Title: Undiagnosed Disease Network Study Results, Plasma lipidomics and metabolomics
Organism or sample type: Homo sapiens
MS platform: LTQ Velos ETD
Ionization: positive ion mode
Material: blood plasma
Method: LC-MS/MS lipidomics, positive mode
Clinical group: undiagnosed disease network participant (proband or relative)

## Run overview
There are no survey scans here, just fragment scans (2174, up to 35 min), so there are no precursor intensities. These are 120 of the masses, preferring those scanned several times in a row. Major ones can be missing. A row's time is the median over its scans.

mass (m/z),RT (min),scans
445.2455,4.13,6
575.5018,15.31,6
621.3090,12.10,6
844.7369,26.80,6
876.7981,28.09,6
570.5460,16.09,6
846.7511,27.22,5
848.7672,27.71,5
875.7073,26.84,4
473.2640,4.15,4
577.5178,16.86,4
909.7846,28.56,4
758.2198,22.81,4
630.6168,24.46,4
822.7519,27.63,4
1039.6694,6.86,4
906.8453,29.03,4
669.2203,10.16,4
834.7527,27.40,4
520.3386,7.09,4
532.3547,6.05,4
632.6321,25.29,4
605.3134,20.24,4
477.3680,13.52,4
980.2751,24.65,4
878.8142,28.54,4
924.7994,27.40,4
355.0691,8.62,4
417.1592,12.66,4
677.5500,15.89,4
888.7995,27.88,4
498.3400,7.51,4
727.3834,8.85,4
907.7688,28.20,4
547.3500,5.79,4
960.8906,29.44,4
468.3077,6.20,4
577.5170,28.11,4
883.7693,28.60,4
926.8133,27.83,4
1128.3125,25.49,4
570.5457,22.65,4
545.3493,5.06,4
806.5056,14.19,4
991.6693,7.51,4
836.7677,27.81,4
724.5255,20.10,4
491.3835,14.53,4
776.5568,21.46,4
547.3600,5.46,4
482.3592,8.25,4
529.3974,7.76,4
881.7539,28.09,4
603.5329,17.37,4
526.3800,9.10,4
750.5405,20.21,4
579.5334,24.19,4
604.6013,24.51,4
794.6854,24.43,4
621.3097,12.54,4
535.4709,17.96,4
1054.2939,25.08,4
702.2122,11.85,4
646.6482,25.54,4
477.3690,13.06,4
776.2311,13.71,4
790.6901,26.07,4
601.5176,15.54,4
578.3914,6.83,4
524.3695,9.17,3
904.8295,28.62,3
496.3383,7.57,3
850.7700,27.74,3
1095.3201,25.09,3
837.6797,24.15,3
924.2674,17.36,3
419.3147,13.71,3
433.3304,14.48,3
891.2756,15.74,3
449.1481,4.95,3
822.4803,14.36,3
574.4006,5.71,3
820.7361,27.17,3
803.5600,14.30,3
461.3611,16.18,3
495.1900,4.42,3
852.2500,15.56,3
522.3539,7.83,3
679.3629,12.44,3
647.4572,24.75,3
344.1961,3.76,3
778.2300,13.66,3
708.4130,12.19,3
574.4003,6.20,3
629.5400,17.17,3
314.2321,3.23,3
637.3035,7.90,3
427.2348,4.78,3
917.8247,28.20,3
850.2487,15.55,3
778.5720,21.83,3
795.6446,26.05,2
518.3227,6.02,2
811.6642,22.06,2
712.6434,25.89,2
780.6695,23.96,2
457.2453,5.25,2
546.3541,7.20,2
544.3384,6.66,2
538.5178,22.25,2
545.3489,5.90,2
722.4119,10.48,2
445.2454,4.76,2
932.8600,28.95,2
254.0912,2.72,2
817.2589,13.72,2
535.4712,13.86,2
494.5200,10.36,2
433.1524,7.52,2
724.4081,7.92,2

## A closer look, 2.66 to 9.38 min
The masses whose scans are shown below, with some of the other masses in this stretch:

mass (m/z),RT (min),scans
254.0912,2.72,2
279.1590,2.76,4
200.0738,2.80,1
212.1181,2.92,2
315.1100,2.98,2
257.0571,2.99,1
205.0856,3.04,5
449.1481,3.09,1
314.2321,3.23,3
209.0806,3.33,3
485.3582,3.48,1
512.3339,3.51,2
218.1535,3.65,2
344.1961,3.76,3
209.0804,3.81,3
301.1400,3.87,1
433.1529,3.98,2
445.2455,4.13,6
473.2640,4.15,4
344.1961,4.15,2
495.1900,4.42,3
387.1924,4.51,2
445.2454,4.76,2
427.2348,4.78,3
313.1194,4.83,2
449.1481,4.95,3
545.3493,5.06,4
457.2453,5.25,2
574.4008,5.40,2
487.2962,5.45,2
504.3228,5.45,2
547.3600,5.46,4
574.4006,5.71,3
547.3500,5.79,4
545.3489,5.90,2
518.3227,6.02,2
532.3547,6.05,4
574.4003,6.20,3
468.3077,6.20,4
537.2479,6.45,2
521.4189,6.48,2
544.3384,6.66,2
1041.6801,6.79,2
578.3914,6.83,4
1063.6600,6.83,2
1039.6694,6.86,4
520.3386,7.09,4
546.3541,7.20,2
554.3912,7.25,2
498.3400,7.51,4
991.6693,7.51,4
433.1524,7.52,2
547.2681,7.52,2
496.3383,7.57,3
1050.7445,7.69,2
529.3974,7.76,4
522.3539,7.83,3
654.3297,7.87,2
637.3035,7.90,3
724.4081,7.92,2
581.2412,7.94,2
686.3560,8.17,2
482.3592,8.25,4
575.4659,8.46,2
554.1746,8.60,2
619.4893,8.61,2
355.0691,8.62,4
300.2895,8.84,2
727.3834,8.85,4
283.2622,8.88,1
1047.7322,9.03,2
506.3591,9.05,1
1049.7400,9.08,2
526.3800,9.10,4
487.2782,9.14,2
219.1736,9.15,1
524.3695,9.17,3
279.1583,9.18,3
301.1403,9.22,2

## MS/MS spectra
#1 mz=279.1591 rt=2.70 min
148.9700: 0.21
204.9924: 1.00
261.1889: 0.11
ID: Tentative composition C16H23O4+. This scan alone may not settle the call. Much of the strong signal is not assigned to this ion.

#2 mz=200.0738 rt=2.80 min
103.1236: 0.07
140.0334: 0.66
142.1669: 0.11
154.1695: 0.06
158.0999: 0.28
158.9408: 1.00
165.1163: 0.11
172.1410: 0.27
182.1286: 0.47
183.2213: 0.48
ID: Tentative composition C9H14NO2S+. This scan alone may not settle the call. Much of the strong signal is not assigned to this ion.

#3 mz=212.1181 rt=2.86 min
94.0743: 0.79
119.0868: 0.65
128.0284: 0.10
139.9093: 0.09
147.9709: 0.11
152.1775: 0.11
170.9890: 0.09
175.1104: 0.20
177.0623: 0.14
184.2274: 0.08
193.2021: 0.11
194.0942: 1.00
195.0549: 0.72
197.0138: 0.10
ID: Tentative composition C13H14N3+. This scan alone may not settle the call. Much of the strong signal is not assigned to this ion.

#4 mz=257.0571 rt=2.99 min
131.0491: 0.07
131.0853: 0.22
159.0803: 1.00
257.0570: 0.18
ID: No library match. Tentative formulas, best first: C11H14O5P+ 0.44; C12H14ClO4+ 0.17. Losses from the precursor: H3PO4 to 159.0803. By mass alone: 131.0853 C10H11+.

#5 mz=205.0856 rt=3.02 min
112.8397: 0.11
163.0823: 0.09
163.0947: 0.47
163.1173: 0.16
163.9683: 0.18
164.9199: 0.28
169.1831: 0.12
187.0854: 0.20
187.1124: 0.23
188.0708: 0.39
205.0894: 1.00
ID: Tentative composition C12H13O3+. This scan alone may not settle the call.

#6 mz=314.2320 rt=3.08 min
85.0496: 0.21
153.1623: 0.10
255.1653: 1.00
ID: Ion formula C17H32NO4+; adduct and structure open. This scan alone may not settle the call. Much of the strong signal is not assigned to this ion.

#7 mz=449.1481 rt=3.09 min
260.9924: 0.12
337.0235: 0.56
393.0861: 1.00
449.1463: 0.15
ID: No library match. Tentative formulas, best first: C20H25N4O6S+ 0.60. The first would be C20H24N4O6S as [M+H]+. Under C20H25N4O6S+: peaks explained: 393.0861 C16H17N4O6S+, 337.0235 C12H9N4O6S+, 260.9924 C6H5N4O6S+. Losses from the precursor: C4H8 to 393.0861.

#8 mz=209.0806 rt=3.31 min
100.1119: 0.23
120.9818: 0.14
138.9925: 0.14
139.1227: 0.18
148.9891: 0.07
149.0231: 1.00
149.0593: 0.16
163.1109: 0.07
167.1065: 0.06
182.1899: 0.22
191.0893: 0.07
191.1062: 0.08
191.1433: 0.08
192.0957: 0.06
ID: Tentative composition C11H13O4+.
Assigned peaks:
  149.0231 = C8H5O3+
  149.0593 = C9H9O2+

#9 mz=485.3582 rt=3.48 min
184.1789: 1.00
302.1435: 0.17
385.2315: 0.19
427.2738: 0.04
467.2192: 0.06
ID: Tentative composition C26H49N2O6+. This scan alone may not settle the call. Much of the strong signal is not assigned to this ion.

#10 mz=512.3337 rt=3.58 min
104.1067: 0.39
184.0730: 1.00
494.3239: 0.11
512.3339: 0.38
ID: A weak lead: LPC 16:0;O, C24H50NO8P, [M+H]+.
Assigned peaks:
  104.1067 = C5H14NO+
  184.0730 = C5H15NO4P+
  494.3239 = C24H49NO7P+
  512.3339 = precursor

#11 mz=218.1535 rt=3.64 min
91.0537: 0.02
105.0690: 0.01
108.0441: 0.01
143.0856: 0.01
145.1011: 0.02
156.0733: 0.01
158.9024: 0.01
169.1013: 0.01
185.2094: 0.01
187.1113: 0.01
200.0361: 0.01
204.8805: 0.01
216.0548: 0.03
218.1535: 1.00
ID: Likely formula C14H19NO ([M+H]+, ion C14H20NO+).
Assigned peaks:
  91.0537 = C7H7+
  105.0690 = C8H9+
  108.0441 = C6H6NO+
  143.0856 = C11H11+
  145.1011 = C11H13+
  169.1013 = C13H13+
  187.1113 = C13H15O+
  218.1535 = precursor

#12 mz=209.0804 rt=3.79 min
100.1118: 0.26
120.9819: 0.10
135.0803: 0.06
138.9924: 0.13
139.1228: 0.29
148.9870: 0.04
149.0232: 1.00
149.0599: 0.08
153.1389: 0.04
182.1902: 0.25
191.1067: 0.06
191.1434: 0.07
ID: Tentative composition C11H13O4+.

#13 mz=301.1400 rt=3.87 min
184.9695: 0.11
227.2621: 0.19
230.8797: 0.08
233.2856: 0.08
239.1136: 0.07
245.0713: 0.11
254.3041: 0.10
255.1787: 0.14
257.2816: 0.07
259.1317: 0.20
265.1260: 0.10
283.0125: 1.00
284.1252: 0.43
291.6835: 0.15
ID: Ion formula C16H22NaO4+; adduct and structure open. This ion alone may not settle the call.

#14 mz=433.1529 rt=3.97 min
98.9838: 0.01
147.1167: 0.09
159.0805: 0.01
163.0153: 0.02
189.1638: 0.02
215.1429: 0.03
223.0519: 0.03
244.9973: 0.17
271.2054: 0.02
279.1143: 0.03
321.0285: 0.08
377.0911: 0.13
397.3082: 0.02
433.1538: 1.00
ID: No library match. Tentative formulas, best first: C19H31O7P2+ 0.20. Losses from the precursor: C4H8 to 377.0911. By mass alone: 147.1167 C11H15+.

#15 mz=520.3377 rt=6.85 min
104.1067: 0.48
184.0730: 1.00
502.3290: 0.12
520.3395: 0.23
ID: Lipid: LPC 18:2 (C26H50NO7P, [M+H]+).
Assigned peaks:
  104.1067 = C5H14NO+
  184.0730 = C5H15NO4P+
  502.3290 = C26H49NO6P+
  520.3395 = precursor

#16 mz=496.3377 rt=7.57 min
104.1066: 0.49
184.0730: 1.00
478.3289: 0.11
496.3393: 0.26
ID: Level 3: LPC 16:0 | C24H50NO7P | [M+H]+.
Assigned peaks:
  104.1066 = C5H14NO+
  184.0730 = C5H15NO4P+
  478.3289 = C24H49NO6P+
  496.3393 = precursor

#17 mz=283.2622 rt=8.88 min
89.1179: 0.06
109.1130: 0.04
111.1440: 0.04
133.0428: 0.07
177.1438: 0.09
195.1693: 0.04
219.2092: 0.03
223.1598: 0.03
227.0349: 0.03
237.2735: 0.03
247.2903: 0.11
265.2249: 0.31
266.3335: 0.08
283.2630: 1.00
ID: Tentative composition C18H35O2+.

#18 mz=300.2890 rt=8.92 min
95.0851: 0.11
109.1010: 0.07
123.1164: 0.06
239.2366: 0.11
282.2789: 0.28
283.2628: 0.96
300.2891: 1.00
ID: [M+H]+ of C18H37NO2; probably Palmitoylethanolamide, CCCCCCCCCCCCCCCC(=O)NCCO or a near isomer.
Assigned peaks:
  95.0851 = C7H11+
  109.1010 = C8H13+
  123.1164 = C9H15+
  239.2366 = C16H31O+
  282.2789 = C18H36NO+
  283.2628 = C18H35O2+
  300.2891 = precursor

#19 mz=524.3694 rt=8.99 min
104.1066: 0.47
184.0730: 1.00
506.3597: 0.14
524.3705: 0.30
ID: Level 3: LPC 18:0 | C26H54NO7P | [M+H]+.
Assigned peaks:
  104.1066 = C5H14NO+
  184.0730 = C5H15NO4P+
  506.3597 = C26H53NO6P+
  524.3705 = precursor

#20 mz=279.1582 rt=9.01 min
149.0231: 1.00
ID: Tentatively Dibutyl phthalate, CCCCOC(=O)c1ccccc1C(=O)OCCCC or a related isomer (C16H22O4, [M+H]+).
Assigned peaks:
  149.0231 = C8H5O3+

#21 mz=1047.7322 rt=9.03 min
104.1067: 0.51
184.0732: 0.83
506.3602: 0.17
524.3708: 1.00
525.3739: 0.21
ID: Ion formula C52H109N2O14P2+; adduct and structure open.
Assigned peaks:
  104.1067 = C5H14NO+
  184.0732 = C5H15NO4P+

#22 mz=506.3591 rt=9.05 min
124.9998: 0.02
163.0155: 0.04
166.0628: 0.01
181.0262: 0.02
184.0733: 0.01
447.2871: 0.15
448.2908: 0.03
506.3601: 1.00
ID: LPC O-18:2, C26H52NO6P, [M+H]+ (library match).
Assigned peaks:
  124.9998 = C2H6O4P+
  163.0155 = C5H8O4P+
  181.0262 = C5H10O5P+
  184.0733 = C5H15NO4P+
  447.2871 = C23H44O6P+
  506.3601 = precursor

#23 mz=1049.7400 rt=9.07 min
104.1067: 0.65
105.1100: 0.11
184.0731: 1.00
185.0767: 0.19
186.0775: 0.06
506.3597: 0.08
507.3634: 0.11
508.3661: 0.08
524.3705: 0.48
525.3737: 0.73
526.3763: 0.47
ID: Ion formula C52H109N2O14P2+; adduct and structure open. The selected precursor is its M+2 isotope peak.

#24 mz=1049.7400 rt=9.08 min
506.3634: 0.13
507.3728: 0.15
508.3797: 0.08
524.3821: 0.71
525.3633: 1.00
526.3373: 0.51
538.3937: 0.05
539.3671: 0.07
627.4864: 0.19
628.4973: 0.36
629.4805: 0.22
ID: Tentative composition C52H109N2O14P2+. The selected precursor is its M+2 isotope peak.

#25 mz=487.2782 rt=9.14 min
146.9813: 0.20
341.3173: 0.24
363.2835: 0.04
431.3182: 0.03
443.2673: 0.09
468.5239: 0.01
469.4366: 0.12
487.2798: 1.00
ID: Tentative composition C23H45NaO7P+. This scan alone may not settle the call.

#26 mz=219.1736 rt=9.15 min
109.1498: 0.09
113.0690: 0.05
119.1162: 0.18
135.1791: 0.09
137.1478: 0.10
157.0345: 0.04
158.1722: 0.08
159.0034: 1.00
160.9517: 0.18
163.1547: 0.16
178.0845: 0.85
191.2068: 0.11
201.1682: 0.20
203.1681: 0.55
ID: Tentative composition C15H23O+. This scan alone may not settle the call. Much of the strong signal is not assigned to this ion.

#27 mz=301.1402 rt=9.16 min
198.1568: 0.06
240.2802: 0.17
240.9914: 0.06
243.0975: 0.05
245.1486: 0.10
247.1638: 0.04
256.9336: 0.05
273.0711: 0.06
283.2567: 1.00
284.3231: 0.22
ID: Tentative composition C16H22NaO4+. This scan alone may not settle the call.

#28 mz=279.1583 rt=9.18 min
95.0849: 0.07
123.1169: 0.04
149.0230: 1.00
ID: Tentatively Dibutyl phthalate, CCCCOC(=O)c1ccccc1C(=O)OCCCC or a related isomer (C16H22O4, [M+H]+).
Assigned peaks:
  95.0849 = C7H11+
  123.1169 = C9H15+
  149.0230 = C8H5O3+

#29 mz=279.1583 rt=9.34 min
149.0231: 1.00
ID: Tentatively Dibutyl phthalate, CCCCOC(=O)c1ccccc1C(=O)OCCCC or a related isomer (C16H22O4, [M+H]+).
Assigned peaks:
  149.0231 = C8H5O3+

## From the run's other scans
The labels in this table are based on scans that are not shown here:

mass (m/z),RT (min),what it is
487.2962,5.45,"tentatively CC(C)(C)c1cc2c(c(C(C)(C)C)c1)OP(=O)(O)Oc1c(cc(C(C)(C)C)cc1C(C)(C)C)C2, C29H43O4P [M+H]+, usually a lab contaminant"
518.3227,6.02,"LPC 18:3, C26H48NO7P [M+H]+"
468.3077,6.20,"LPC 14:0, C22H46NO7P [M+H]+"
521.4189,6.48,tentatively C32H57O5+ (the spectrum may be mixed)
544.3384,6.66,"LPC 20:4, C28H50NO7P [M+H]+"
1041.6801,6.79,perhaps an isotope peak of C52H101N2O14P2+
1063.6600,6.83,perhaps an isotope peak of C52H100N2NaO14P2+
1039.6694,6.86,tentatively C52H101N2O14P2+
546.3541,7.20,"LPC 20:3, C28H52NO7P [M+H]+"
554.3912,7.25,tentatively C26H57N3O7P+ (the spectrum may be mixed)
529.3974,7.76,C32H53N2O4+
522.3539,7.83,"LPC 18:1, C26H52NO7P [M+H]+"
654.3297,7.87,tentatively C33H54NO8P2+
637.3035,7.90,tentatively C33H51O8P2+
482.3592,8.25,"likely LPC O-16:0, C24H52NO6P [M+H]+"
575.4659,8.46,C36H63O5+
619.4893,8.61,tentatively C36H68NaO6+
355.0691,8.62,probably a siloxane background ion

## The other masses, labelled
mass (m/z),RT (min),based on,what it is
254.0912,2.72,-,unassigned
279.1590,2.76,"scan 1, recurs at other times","tentatively C16H23O4+ (the spectrum may be mixed) (perhaps background, or a peak's tail)"
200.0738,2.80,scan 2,tentatively C9H14NO2S+ (the spectrum may be mixed)
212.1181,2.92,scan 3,tentatively C13H14N3+ (the spectrum may be mixed)
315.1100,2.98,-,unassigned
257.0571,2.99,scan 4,unassigned
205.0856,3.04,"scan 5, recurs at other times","tentatively C12H13O3+ (perhaps background, or a peak's tail)"
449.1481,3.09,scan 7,unassigned
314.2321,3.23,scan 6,probably C17H32NO4+ (the spectrum may be mixed)
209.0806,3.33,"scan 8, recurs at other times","tentatively C11H13O4+ (perhaps background, or a peak's tail)"
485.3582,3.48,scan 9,tentatively C26H49N2O6+ (the spectrum may be mixed)
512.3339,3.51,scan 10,"tentatively LPC 16:0;O, C24H50NO8P [M+H]+"
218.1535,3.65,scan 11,probably C14H19NO [M+H]+
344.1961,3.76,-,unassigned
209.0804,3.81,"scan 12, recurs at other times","tentatively C11H13O4+ (perhaps background, or a peak's tail)"
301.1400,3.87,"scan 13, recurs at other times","probably C16H22NaO4+ (perhaps background, or a peak's tail)"
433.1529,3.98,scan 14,unassigned
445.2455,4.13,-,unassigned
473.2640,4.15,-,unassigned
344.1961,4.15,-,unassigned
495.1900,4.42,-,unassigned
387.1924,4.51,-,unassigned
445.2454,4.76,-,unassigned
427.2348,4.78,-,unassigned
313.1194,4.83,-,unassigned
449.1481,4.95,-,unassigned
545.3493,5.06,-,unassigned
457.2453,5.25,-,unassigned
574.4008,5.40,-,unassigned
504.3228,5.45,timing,"probably [M+NH4]+ of the molecule that gives 487.2962 (C29H43O4P), usually a lab contaminant"
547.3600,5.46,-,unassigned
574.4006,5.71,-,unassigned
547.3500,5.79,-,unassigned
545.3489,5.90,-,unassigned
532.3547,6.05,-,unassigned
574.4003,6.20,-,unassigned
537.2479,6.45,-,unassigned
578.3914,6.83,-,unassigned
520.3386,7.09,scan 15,"LPC 18:2, C26H50NO7P [M+H]+"
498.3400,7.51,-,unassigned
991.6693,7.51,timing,probably [2M+H]+ of the molecule that gives 496.3383 (LPC 16:0)
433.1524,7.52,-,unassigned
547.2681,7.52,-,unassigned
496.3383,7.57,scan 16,"LPC 16:0, C24H50NO7P [M+H]+"
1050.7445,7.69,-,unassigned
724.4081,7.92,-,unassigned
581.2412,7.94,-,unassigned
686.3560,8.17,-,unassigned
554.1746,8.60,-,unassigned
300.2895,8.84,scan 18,"likely Palmitoylethanolamide or an isomer, C18H37NO2 [M+H]+"
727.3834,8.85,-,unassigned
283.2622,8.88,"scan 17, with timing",probably [M+H-NH3]+ of the molecule that gives 300.2895 (likely Palmitoylethanolamide or an isomer)
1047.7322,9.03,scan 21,C52H109N2O14P2+
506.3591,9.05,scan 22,"putatively LPC O-18:2, C26H52NO6P [M+H]+"
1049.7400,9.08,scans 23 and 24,perhaps an isotope peak of C52H109N2O14P2+
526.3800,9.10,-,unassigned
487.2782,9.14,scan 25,tentatively C23H45NaO7P+
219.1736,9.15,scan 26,tentatively C15H23O+ (the spectrum may be mixed)
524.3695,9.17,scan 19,"LPC 18:0, C26H54NO7P [M+H]+"
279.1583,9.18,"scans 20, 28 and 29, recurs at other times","tentatively Dibutyl phthalate or an isomer, C16H22O4 [M+H]+, usually a lab contaminant (perhaps background, or a peak's tail)"
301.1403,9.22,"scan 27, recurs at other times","tentatively C16H22NaO4+ (perhaps background, or a peak's tail)"

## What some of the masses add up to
- At 5.45 min, 2 masses probably come from one molecule, tentatively CC(C)(C)c1cc2c(c(C(C)(C)C)c1)OP(=O)(O)Oc1c(cc(C(C)(C)C)cc1C(C)(C)C)C2 (C29H43O4P), usually a lab contaminant: 487.2962 [M+H]+ and 504.3228 [M+NH4]+.
- At 7.57 min, 2 masses probably come from one molecule, LPC 16:0 (C24H50NO7P): 496.3383 [M+H]+ and 991.6693 [2M+H]+.
- At 8.84 min, 2 masses probably come from one molecule, likely Palmitoylethanolamide or an isomer (C18H37NO2): 300.2895 [M+H]+ and 283.2622 [M+H-NH3]+.